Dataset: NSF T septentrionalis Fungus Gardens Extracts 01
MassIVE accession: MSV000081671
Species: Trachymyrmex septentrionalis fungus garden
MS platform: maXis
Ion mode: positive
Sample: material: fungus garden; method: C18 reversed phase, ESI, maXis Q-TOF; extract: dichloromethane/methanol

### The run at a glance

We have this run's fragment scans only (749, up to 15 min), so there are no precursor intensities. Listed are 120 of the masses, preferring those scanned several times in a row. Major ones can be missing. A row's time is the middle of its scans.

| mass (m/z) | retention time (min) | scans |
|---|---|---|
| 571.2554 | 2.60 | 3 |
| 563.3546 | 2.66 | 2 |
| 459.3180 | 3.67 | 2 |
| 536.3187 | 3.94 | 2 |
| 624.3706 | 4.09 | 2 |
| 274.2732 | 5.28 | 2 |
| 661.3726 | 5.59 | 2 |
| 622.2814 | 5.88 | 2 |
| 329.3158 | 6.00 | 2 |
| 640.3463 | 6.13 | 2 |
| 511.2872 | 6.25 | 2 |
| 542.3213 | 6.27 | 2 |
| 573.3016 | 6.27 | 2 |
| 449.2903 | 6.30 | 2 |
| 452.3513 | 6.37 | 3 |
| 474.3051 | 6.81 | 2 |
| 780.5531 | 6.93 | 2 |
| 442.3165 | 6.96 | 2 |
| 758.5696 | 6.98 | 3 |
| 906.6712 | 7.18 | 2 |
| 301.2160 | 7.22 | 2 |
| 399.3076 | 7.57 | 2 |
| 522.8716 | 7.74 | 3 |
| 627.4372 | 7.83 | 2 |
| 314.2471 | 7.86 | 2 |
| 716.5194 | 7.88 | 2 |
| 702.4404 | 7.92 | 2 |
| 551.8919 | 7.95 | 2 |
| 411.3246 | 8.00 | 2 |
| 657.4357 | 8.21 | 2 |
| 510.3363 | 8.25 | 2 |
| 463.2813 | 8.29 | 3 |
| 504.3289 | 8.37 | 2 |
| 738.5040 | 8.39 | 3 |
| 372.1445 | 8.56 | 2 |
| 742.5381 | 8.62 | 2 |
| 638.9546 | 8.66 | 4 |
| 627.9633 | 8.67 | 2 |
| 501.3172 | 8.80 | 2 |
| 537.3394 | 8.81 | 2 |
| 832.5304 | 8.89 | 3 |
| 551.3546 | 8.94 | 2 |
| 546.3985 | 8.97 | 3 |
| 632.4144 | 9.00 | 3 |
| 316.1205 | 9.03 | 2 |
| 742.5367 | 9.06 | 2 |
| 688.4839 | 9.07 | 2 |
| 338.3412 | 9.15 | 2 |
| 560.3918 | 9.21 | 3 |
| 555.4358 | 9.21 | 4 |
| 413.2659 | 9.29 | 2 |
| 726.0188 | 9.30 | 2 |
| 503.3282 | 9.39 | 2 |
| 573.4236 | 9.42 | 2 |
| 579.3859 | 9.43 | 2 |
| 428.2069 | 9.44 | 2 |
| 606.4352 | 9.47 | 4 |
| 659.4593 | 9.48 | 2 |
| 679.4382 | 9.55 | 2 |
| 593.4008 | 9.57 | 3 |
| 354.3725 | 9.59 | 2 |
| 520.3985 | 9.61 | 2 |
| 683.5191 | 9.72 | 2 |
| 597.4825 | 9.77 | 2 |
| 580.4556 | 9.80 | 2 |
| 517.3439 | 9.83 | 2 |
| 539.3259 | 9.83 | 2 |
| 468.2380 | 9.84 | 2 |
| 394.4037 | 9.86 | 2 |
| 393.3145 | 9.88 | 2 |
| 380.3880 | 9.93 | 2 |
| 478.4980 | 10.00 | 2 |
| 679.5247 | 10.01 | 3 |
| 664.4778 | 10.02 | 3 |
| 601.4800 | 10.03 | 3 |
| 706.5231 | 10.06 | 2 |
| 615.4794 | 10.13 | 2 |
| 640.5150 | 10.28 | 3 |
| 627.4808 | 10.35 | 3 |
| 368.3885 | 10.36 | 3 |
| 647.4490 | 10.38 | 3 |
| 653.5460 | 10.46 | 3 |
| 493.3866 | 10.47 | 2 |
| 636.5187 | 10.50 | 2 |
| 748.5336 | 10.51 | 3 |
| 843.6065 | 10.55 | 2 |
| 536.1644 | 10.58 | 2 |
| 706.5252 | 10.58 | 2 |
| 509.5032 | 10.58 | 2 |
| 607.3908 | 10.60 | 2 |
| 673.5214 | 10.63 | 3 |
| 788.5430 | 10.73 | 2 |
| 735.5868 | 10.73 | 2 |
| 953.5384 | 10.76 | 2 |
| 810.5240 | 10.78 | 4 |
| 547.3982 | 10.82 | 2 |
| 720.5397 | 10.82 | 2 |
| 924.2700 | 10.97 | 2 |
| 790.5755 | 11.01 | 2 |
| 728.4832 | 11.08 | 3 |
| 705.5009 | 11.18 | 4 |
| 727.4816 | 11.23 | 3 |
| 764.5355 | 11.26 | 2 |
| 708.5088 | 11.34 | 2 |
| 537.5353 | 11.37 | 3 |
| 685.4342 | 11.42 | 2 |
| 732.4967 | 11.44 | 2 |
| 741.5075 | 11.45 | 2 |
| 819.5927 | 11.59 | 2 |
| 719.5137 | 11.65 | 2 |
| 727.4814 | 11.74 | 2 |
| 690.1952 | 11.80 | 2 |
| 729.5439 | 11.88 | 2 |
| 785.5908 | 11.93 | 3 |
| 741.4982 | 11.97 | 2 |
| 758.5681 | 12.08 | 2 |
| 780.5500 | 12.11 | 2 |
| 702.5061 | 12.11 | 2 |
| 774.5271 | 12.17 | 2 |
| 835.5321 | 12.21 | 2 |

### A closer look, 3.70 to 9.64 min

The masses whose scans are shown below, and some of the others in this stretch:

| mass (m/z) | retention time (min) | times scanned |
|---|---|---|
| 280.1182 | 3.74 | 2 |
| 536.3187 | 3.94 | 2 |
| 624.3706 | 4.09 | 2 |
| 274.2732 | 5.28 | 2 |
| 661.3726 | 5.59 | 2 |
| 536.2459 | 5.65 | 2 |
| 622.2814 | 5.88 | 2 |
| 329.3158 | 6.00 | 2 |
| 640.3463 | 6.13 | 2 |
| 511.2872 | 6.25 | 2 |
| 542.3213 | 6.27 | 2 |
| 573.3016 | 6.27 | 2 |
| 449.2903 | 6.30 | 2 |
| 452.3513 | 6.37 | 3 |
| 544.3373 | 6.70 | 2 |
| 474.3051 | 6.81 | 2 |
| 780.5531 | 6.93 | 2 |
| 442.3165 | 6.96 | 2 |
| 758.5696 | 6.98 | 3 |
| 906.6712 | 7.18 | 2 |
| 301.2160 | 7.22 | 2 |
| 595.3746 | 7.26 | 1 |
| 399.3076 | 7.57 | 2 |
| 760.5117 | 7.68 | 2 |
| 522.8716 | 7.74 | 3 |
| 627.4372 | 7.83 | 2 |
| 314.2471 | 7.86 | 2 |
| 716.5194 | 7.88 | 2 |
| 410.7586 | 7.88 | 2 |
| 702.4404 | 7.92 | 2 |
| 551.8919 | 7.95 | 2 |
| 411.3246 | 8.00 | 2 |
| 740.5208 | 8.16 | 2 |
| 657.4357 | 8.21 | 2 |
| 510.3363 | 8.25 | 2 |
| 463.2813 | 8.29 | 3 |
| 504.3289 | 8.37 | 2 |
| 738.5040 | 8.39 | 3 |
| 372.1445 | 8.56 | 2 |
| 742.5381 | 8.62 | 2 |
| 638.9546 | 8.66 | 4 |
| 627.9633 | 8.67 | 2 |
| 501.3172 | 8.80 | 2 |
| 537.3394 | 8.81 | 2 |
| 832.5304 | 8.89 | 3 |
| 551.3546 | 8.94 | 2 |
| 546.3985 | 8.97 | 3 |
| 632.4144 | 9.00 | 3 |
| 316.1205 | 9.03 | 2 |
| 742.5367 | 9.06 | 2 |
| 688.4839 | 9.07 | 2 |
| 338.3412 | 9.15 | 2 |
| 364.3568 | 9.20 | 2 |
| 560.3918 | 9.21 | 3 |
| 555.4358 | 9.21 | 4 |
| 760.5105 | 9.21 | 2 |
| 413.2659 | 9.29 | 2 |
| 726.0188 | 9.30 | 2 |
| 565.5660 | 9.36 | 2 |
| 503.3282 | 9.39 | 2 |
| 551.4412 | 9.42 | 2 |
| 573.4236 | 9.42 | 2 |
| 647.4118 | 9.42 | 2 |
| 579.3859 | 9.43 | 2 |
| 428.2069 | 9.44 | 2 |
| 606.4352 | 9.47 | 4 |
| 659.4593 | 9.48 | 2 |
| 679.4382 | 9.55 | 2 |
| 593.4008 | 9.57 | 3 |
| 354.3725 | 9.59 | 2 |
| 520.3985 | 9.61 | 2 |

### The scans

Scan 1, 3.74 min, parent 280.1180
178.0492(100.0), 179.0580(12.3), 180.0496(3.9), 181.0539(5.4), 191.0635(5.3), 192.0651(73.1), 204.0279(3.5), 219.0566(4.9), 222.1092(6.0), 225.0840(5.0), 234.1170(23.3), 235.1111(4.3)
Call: Likely formula C14H17NO5 ([M+H]+, ion C14H18NO5+).
Peaks:
178.0492 = C9H8NO3+ (loss of C5H10O2)
179.0580 = C9H9NO3+•
192.0651 = C10H10NO3+ (loss of C4H8O2)

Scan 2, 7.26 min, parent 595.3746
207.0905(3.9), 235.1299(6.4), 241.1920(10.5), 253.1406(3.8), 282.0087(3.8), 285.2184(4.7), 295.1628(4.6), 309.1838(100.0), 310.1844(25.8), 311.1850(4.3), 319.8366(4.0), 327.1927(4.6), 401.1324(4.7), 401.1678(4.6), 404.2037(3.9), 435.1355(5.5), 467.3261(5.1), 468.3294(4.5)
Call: Tentative composition C38H52NaO4+.
Peaks:
235.1299 = C12H20NaO3+
285.2184 = C18H30NaO+
309.1838 = C21H25O2+
327.1927 = C19H28NaO3+
467.3261 = C32H44NaO+ (loss of C6H8O3)

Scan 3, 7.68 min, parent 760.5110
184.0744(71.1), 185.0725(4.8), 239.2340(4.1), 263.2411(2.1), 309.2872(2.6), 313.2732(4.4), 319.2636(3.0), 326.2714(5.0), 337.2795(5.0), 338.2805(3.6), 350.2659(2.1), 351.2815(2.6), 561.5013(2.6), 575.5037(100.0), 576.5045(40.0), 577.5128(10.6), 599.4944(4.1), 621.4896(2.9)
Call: PS 34:2, C40H74NO10P, [M+H]+; phosphatidylserine by its class-specific fragments.
Peaks:
313.2732 = C19H37O3+
575.5037 = C37H67O4+ (loss of C3H8NO6P)

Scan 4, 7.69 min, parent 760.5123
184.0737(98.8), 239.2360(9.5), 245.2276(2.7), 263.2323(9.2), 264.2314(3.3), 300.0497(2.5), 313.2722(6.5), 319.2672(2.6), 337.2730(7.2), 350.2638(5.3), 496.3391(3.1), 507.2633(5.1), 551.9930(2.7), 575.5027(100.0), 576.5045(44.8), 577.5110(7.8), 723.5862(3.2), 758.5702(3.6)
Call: phosphatidylserine; PS 34:2; C40H74NO10P; [M+H]+.
Peaks:
239.2360 = C16H31O+
313.2722 = C19H37O3+
337.2730 = C21H37O3+
575.5027 = C37H67O4+ (loss of C3H8NO6P)

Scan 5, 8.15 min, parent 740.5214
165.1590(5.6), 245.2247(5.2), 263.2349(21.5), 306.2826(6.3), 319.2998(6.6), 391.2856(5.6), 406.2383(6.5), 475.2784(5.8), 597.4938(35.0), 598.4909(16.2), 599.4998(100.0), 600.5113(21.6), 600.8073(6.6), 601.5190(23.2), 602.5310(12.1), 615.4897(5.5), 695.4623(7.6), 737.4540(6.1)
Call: [M+H]+ of PE 36:4, C41H74NO8P (rule-based lipid annotation). Only the total of carbons and double bonds is known.
Peaks:
319.2998 = C22H39O+
391.2856 = C24H39O4+
406.2383 = C26H32NO3+
600.5113 = C35H71NO4P+ (loss of C6H4O4)
601.5190 = C39H69O4+ (loss of C2H6NO4P)
615.4897 = C39H68O3P+ (loss of C2H7NO5)
695.4623 = C39H68O8P+ (loss of C2H7N)

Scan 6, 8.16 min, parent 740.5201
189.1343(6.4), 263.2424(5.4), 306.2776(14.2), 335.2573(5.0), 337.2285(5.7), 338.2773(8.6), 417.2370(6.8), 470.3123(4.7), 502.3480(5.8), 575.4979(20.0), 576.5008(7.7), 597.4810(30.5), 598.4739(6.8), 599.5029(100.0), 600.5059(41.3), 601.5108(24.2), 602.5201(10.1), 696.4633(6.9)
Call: Level 3: PE 36:4 | C41H74NO8P | [M+H]+. Sum composition; the individual chains are not resolved.
Peaks:
306.2776 = C20H36NO+
335.2573 = C21H35O3+
502.3480 = C23H53NO8P+
599.5029 = C39H67O4+ (loss of C2H8NO4P)

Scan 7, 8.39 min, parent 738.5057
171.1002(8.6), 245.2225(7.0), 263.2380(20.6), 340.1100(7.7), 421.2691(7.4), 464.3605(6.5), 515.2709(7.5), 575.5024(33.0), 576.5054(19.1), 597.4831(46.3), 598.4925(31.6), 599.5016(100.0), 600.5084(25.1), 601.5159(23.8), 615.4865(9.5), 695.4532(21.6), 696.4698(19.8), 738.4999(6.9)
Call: phosphatidylethanolamine; PE 36:5; C41H72NO8P; [M+H]+.
Peaks:
340.1100 = C19H19NO3P+
421.2691 = C21H42O6P+
575.5024 = C37H67O4+ (loss of C4H6NO4P)
598.4925 = C35H69NO4P+ (loss of C6H4O4)
599.5016 = C39H67O4+ (loss of C2H6NO4P)
601.5159 = C39H69O4+ (loss of C2H4NO4P)
695.4532 = C38H66NO8P+•
696.4698 = C39H69O8P+•
738.4999 = C41H73NO8P+ (precursor)

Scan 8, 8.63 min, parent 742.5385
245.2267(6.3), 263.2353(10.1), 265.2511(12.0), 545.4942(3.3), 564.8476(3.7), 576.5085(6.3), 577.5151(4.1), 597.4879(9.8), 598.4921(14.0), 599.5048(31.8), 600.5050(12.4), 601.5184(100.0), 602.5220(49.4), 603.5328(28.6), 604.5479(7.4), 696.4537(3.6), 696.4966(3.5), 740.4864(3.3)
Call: Level 3: PE 36:3 | C41H76NO8P | [M+H]+.
Peaks:
245.2267 = C18H29+
265.2511 = C18H33O+
576.5085 = C33H71NO4P+ (loss of C8H6O4)
597.4879 = C39H65O4+
598.4921 = C39H66O4+•
599.5048 = C39H67O4+
601.5184 = C39H69O4+ (loss of C2H8NO4P)
603.5328 = C39H71O4+ (loss of C2H6NO4P)

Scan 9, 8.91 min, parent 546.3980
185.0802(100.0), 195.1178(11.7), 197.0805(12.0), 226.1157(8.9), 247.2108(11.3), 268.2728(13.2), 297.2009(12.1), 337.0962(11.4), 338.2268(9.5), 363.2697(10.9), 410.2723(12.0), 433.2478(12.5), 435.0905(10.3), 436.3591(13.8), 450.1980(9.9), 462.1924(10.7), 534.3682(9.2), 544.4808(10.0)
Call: Tentative composition C29H56NO8+. Another ion of the same compound would help confirm this.

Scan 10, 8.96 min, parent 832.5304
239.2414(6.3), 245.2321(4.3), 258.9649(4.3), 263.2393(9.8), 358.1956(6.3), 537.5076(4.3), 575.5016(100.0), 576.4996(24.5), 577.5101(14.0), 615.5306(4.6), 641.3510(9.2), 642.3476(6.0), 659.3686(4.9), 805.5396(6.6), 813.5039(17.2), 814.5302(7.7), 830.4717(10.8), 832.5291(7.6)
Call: Tentative composition C41H80NNaO12P+. Another ion of the same compound would help confirm this.
Peaks:
576.4996 = C36H66NO4+
615.5306 = C38H72NaO4+
832.5291 = C41H80NNaO12P+ (precursor)

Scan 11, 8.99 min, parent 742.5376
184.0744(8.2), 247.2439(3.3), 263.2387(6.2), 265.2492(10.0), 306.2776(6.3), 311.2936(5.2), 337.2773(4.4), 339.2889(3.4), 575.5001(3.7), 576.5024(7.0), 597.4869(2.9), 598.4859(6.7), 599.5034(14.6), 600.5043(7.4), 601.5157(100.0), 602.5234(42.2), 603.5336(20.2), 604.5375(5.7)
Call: The ion is C41H77NO8P+.
Peaks:
306.2776 = C20H36NO+
311.2936 = C20H39O2+
599.5034 = C39H67O4+
601.5157 = C39H69O4+ (loss of C2H8NO4P)
602.5234 = C39H70O4+•
603.5336 = C39H71O4+ (loss of C2H6NO4P)

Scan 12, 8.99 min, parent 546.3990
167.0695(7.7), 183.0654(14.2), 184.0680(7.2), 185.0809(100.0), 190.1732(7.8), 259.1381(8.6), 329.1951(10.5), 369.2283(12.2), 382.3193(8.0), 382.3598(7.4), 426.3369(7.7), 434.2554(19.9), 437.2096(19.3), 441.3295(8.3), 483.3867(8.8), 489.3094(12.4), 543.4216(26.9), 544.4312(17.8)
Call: Tentative composition C29H56NO8+. Another ion of the same compound would help confirm this.
Peaks:
167.0695 = C9H11O3+
183.0654 = C9H11O4+
185.0809 = C9H13O4+
329.1951 = C17H29O6+
426.3369 = C28H44NO2+

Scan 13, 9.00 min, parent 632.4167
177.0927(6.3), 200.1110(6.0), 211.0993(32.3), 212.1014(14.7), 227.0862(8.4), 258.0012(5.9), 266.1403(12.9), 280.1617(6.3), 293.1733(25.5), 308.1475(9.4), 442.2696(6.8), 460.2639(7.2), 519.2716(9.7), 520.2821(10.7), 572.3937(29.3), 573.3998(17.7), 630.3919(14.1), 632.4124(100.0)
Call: Tentative composition C36H58NO8+. A better scan would help confirm this.

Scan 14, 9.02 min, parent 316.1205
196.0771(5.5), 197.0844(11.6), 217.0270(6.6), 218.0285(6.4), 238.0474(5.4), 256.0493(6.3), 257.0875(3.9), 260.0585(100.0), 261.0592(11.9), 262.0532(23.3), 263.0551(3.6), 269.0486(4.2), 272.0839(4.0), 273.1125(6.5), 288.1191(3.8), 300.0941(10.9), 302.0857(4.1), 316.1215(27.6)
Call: Likely Bumetrizole, Cc1cc(-n2nc3ccc(Cl)cc3n2)c(O)c(C(C)(C)C)c1 (C17H18ClN3O, [M+H]+). Likely class: Azoles.
Peaks:
197.0844 = C10H14ClN2+ (loss of C7H5NO)
260.0585 = C13H11ClN3O+ (loss of C4H8)
272.0839 = C16H15ClNO+ (loss of CH4N2)
316.1215 = C17H19ClN3O+ (precursor)
Possible structures for C17H18ClN3O [M+H]+ (probability):
Bumetrizole, Cc1cc(-n2nc3ccc(Cl)cc3n2)c(O)c(C(C)(C)C)c1 0.83
other 0.17

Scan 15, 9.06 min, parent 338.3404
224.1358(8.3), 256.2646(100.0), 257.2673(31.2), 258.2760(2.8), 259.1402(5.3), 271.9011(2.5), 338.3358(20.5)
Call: The ion is C22H44NO+. A better scan would help confirm this.

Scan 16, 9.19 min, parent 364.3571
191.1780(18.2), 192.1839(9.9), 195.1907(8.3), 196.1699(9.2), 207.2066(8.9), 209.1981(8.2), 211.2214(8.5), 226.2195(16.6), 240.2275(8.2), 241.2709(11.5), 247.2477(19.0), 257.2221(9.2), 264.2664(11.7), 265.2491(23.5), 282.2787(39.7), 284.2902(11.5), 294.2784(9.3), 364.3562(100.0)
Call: Tentative composition C24H46NO+.

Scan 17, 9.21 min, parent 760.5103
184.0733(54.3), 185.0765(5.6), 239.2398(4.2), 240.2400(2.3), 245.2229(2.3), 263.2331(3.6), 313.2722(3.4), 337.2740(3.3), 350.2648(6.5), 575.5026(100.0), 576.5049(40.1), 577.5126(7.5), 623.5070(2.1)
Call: Lipid: PS 34:2 (C40H74NO10P, [M+H]+).
Peaks:
575.5026 = C37H67O4+ (loss of C3H8NO6P)

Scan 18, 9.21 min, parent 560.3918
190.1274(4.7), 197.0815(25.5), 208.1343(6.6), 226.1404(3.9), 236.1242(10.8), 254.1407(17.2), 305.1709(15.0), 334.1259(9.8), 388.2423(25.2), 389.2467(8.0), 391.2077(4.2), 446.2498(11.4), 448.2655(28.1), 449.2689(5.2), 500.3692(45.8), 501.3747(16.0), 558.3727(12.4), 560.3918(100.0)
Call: Likely formula C31H55NO6 ([M+Na]+, ion C31H55NNaO6+).
Peaks:
197.0815 = C10H13O4+
226.1404 = C10H21NNaO3+
305.1709 = C16H26NaO4+
334.1259 = C15H21NNaO6+
391.2077 = C20H32NaO6+ (loss of C11H23N)
446.2498 = C23H37NNaO6+ (loss of C8H18)
448.2655 = C23H39NNaO6+ (loss of C8H16)
500.3692 = C29H51NNaO4+ (loss of C2H4O2)
560.3918 = C31H55NNaO6+ (precursor)

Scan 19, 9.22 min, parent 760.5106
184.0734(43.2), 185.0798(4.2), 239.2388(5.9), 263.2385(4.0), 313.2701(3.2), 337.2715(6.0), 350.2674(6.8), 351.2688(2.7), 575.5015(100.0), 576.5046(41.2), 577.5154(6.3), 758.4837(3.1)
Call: Lipid: PS 34:2 (C40H74NO10P, [M+H]+). Sum composition; the individual chains are not resolved.
Peaks:
185.0798 = C9H13O4+
350.2674 = C21H36NO3+
575.5015 = C37H67O4+ (loss of C3H8NO6P)

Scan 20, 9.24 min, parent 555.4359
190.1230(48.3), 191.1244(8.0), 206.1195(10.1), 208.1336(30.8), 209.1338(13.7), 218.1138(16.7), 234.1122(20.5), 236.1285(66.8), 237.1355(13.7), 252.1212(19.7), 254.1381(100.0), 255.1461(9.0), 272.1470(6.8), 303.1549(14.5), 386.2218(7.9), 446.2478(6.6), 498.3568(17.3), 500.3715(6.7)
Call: Appears at about the same time as scan 18, and together they fit one molecule, C31H55NO6, as [M+Na]+ there and [M+NH4]+ here. The ion is then C31H59N2O6+.
Peaks:
190.1230 = C12H16NO+
208.1336 = C12H18NO2+
234.1122 = C13H16NO3+
236.1285 = C13H18NO3+
237.1355 = C13H19NO3+•
254.1381 = C13H20NO4+
303.1549 = C13H23N2O6+

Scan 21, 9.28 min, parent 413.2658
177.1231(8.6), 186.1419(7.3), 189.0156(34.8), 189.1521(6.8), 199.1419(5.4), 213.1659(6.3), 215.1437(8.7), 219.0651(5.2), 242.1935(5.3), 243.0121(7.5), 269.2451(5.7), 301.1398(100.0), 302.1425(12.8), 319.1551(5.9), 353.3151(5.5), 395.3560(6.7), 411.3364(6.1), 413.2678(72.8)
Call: Tentatively Dioctyl Phthalate, CCCCCCCCOC(=O)c1ccccc1C(=O)OCCCCCCCC or a related isomer (C24H38O4, [M+Na]+).
Peaks:
189.0156 = C8H6NaO4+
215.1437 = C15H19O+ (loss of C9H19NaO3)
301.1398 = C16H22NaO4+ (loss of C8H16)
413.2678 = C24H38NaO4+ (precursor)

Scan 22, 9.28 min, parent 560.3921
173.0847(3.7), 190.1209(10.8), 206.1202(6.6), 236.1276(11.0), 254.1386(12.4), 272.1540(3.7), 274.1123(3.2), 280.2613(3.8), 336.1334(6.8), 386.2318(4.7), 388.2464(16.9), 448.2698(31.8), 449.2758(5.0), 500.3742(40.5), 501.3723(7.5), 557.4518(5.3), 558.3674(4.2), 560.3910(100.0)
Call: Likely formula C31H55NO6 ([M+Na]+, ion C31H55NNaO6+). Likely class: Fatty Acyls. A better scan would help confirm this.
Peaks:
190.1209 = C10H17NNaO+
236.1276 = C13H18NO3+
254.1386 = C13H20NO4+
280.2613 = C16H35NNaO+
388.2464 = C21H35NNaO4+ (loss of C10H20O2)
500.3742 = C31H50NO4+
560.3910 = C31H55NNaO6+ (precursor)

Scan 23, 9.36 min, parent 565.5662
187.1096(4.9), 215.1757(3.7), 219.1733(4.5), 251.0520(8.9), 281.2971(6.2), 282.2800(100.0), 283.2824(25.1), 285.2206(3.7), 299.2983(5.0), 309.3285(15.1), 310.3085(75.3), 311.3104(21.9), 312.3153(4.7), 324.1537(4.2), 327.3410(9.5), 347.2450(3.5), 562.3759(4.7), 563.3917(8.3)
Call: The ion is C36H73N2O2+. A better scan would help confirm this.

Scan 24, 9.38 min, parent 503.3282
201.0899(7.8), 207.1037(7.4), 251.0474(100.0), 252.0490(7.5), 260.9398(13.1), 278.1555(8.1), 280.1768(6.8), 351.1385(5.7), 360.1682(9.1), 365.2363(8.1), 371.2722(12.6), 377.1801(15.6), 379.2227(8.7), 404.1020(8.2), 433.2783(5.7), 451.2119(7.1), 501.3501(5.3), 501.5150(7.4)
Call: Likely formula C30H47O4P ([M+H]+, ion C30H48O4P+). A better scan would help confirm this.
Peaks:
251.0474 = C12H12O4P+
Possible structures for C30H47O4P [M+H]+ (probability):
bis(4-nonylphenyl) hydrogen phosphate, CCCCCCCCCc1ccc(OP(=O)(O)Oc2ccc(CCCCCCCCC)cc2)cc1 0.27
dinonyl (2-phenylphenyl) phosphate, CCCCCCCCCOP(=O)(OCCCCCCCCC)Oc1ccccc1-c1ccccc1 0.06
2-heptylundecyl diphenyl phosphate, CCCCCCCCCC(CCCCCCC)COP(=O)(Oc1ccccc1)Oc1ccccc1 0.04
other 0.63

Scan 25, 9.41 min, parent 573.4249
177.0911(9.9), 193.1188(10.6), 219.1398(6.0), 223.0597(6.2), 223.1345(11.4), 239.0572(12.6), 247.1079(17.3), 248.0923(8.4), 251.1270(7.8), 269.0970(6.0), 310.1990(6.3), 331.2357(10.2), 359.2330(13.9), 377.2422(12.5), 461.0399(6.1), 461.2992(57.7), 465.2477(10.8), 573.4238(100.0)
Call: Tentative composition C32H58N2NaO5+. Another ion of the same compound would help confirm this.
Peaks:
177.0911 = C11H13O2+
223.0597 = C11H11O5+
223.1345 = C16H17N+•
248.0923 = C13H14NO4+
251.1270 = C14H19O4+
310.1990 = C15H29NNaO4+
331.2357 = C18H32N2NaO2+
461.2992 = C24H42N2NaO5+ (loss of C8H16)

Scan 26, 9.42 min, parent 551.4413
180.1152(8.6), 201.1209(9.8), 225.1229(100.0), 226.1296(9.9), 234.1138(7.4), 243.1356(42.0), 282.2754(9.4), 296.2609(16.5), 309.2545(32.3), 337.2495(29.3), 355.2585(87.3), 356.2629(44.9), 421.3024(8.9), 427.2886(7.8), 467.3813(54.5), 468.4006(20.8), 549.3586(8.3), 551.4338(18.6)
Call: Tentative composition C32H59N2O5+. A better scan would help confirm this.
Peaks:
225.1229 = C11H17N2O3+
309.2545 = C18H33N2O2+
337.2495 = C19H33N2O3+
355.2585 = C19H35N2O4+ (loss of C13H24O)

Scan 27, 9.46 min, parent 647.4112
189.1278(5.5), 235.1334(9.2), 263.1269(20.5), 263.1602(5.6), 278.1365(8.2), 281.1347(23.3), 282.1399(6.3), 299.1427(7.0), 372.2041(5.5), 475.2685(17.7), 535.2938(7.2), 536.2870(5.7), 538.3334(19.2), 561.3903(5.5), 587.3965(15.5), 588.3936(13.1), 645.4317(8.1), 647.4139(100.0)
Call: Tentative composition C35H60NaO9+.

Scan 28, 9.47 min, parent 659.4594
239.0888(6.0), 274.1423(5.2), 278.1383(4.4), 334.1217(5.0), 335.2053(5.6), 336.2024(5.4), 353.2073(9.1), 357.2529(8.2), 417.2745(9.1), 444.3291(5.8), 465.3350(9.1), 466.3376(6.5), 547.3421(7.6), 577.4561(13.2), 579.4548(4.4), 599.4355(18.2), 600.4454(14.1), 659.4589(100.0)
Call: Likely formula C36H64N2O7 ([M+Na]+, ion C36H64N2NaO7+). A better scan would help confirm this.
Peaks:
239.0888 = C10H16NaO5+
278.1383 = C15H20NO4+
335.2053 = C16H31O7+
336.2024 = C15H30NO7+
357.2529 = C22H33N2O2+
417.2745 = C24H37N2O4+
444.3291 = C22H47NNaO6+
465.3350 = C29H46NaO3+ (loss of C7H18N2O4)
600.4454 = C34H61N2NaO5+•
659.4589 = C36H64N2NaO7+ (precursor)

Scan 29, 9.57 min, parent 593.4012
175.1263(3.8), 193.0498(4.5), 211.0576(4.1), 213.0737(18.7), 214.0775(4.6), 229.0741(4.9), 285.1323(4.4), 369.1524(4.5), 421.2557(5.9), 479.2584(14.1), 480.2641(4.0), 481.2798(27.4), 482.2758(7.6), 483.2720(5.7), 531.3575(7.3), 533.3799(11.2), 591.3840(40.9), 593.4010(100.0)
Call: Tentative composition C32H58NaO8+.

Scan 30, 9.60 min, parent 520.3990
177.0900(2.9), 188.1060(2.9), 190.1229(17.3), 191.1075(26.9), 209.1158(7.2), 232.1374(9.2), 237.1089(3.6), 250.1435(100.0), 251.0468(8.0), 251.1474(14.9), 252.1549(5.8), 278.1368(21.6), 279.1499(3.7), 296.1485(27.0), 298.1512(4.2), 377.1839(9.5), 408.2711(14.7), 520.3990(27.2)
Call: Tentative composition C31H54NO5+. A better scan would help confirm this.
Peaks:
190.1229 = C12H16NO+
250.1435 = C14H20NO3+
296.1485 = C15H22NO5+
520.3990 = C31H54NO5+ (precursor)

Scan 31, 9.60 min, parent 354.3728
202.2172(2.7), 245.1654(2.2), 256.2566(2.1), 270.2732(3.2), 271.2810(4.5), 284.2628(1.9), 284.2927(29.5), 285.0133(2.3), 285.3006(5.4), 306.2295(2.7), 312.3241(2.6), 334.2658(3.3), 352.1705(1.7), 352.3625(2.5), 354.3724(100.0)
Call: Tentative composition C23H48NO+.

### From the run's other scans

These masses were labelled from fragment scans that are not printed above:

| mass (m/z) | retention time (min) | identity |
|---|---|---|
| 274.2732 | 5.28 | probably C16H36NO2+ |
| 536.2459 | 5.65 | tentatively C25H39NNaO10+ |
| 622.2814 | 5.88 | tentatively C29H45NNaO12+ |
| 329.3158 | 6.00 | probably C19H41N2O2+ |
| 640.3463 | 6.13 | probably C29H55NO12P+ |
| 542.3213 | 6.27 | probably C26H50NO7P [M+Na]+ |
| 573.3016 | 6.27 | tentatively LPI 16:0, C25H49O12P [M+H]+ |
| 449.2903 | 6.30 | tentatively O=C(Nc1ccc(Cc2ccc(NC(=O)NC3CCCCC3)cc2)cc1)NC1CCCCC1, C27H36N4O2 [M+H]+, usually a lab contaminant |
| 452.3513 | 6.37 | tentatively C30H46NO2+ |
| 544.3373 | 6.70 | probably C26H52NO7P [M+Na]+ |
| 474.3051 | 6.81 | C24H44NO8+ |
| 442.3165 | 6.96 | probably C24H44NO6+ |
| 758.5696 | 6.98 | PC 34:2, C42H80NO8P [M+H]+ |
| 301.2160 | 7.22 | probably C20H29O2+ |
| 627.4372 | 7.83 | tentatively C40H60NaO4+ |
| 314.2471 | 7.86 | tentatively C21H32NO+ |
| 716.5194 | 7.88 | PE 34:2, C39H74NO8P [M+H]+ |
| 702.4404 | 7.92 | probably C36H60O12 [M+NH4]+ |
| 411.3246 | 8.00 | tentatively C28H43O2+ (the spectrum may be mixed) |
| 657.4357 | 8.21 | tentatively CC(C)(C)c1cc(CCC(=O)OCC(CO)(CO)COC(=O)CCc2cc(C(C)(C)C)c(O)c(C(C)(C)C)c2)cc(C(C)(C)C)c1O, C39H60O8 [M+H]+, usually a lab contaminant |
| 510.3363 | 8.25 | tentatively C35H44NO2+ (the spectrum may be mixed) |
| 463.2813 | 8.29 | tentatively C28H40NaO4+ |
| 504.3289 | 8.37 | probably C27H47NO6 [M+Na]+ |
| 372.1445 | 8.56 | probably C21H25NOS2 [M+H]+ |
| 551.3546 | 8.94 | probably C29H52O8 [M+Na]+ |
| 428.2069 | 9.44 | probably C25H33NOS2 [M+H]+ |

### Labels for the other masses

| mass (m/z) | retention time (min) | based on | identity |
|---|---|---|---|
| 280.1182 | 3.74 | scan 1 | probably C14H17NO5 [M+H]+ |
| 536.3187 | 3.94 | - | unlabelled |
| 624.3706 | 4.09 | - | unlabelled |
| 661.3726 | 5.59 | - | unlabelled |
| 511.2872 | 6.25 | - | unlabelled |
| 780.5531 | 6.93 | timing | probably [M+Na]+ of the molecule that gives 758.5696 (PC 34:2) |
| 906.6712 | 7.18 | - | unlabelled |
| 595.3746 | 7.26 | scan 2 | tentatively C38H52NaO4+ |
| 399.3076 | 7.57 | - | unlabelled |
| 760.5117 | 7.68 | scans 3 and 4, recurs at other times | PS 34:2, C40H74NO10P [M+H]+ (perhaps background, or a peak's tail) |
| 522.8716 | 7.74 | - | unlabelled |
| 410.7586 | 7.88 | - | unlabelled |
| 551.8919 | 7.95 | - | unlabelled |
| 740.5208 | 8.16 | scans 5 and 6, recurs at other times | PE 36:4, C41H74NO8P [M+H]+ (perhaps background, or a peak's tail) |
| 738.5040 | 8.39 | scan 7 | PE 36:5, C41H72NO8P [M+H]+ |
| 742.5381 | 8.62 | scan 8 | PE 36:3, C41H76NO8P [M+H]+ |
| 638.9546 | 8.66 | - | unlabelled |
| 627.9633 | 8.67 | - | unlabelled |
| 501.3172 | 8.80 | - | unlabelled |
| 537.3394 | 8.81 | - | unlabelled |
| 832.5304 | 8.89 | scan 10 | tentatively C41H80NNaO12P+ |
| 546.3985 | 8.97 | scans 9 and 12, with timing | probably [M+NH4]+ of the molecule that gives 551.3546 (C29H52O8) |
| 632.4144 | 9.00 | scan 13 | tentatively C36H58NO8+ |
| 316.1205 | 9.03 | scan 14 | likely Bumetrizole, C17H18ClN3O [M+H]+, usually a lab contaminant |
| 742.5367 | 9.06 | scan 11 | C41H77NO8P+ |
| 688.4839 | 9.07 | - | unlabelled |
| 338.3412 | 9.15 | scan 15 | probably C22H44NO+ |
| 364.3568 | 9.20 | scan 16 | tentatively C24H46NO+ |
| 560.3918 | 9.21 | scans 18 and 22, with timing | probably [M+Na]+ of the molecule that gives 555.4358 (C31H55NO6) |
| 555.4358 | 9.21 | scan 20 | probably C31H55NO6 [M+NH4]+ |
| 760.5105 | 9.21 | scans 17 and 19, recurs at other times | PS 34:2, C40H74NO10P [M+H]+ (perhaps background, or a peak's tail) |
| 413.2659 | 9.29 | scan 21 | tentatively Dioctyl Phthalate or an isomer, C24H38O4 [M+Na]+, usually a lab contaminant |
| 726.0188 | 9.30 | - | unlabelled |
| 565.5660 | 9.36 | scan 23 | probably C36H73N2O2+ |
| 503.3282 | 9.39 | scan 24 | probably C30H47O4P [M+H]+ |
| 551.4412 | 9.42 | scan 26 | tentatively C32H59N2O5+ |
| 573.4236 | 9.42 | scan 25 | tentatively C32H58N2NaO5+ |
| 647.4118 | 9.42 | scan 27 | tentatively C35H60NaO9+ |
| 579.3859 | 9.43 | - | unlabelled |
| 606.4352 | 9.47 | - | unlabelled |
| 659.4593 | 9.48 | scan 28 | probably C36H64N2O7 [M+Na]+ |
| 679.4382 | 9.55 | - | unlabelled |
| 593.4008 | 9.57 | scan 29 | tentatively C32H58NaO8+ |
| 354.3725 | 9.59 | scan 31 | tentatively C23H48NO+ |
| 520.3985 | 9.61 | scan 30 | tentatively C31H54NO5+ |

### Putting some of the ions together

- At 6.98 min, 2 masses probably come from one molecule, PC 34:2 (C42H80NO8P): 758.5696 [M+H]+ and 780.5531 [M+Na]+.
- At 8.94 min, 2 masses probably come from one molecule, C29H52O8: 551.3546 [M+Na]+ and 546.3985 [M+NH4]+.
- At 9.21 min, 2 masses probably come from one molecule, C31H55NO6: 555.4358 [M+NH4]+ and 560.3918 [M+Na]+.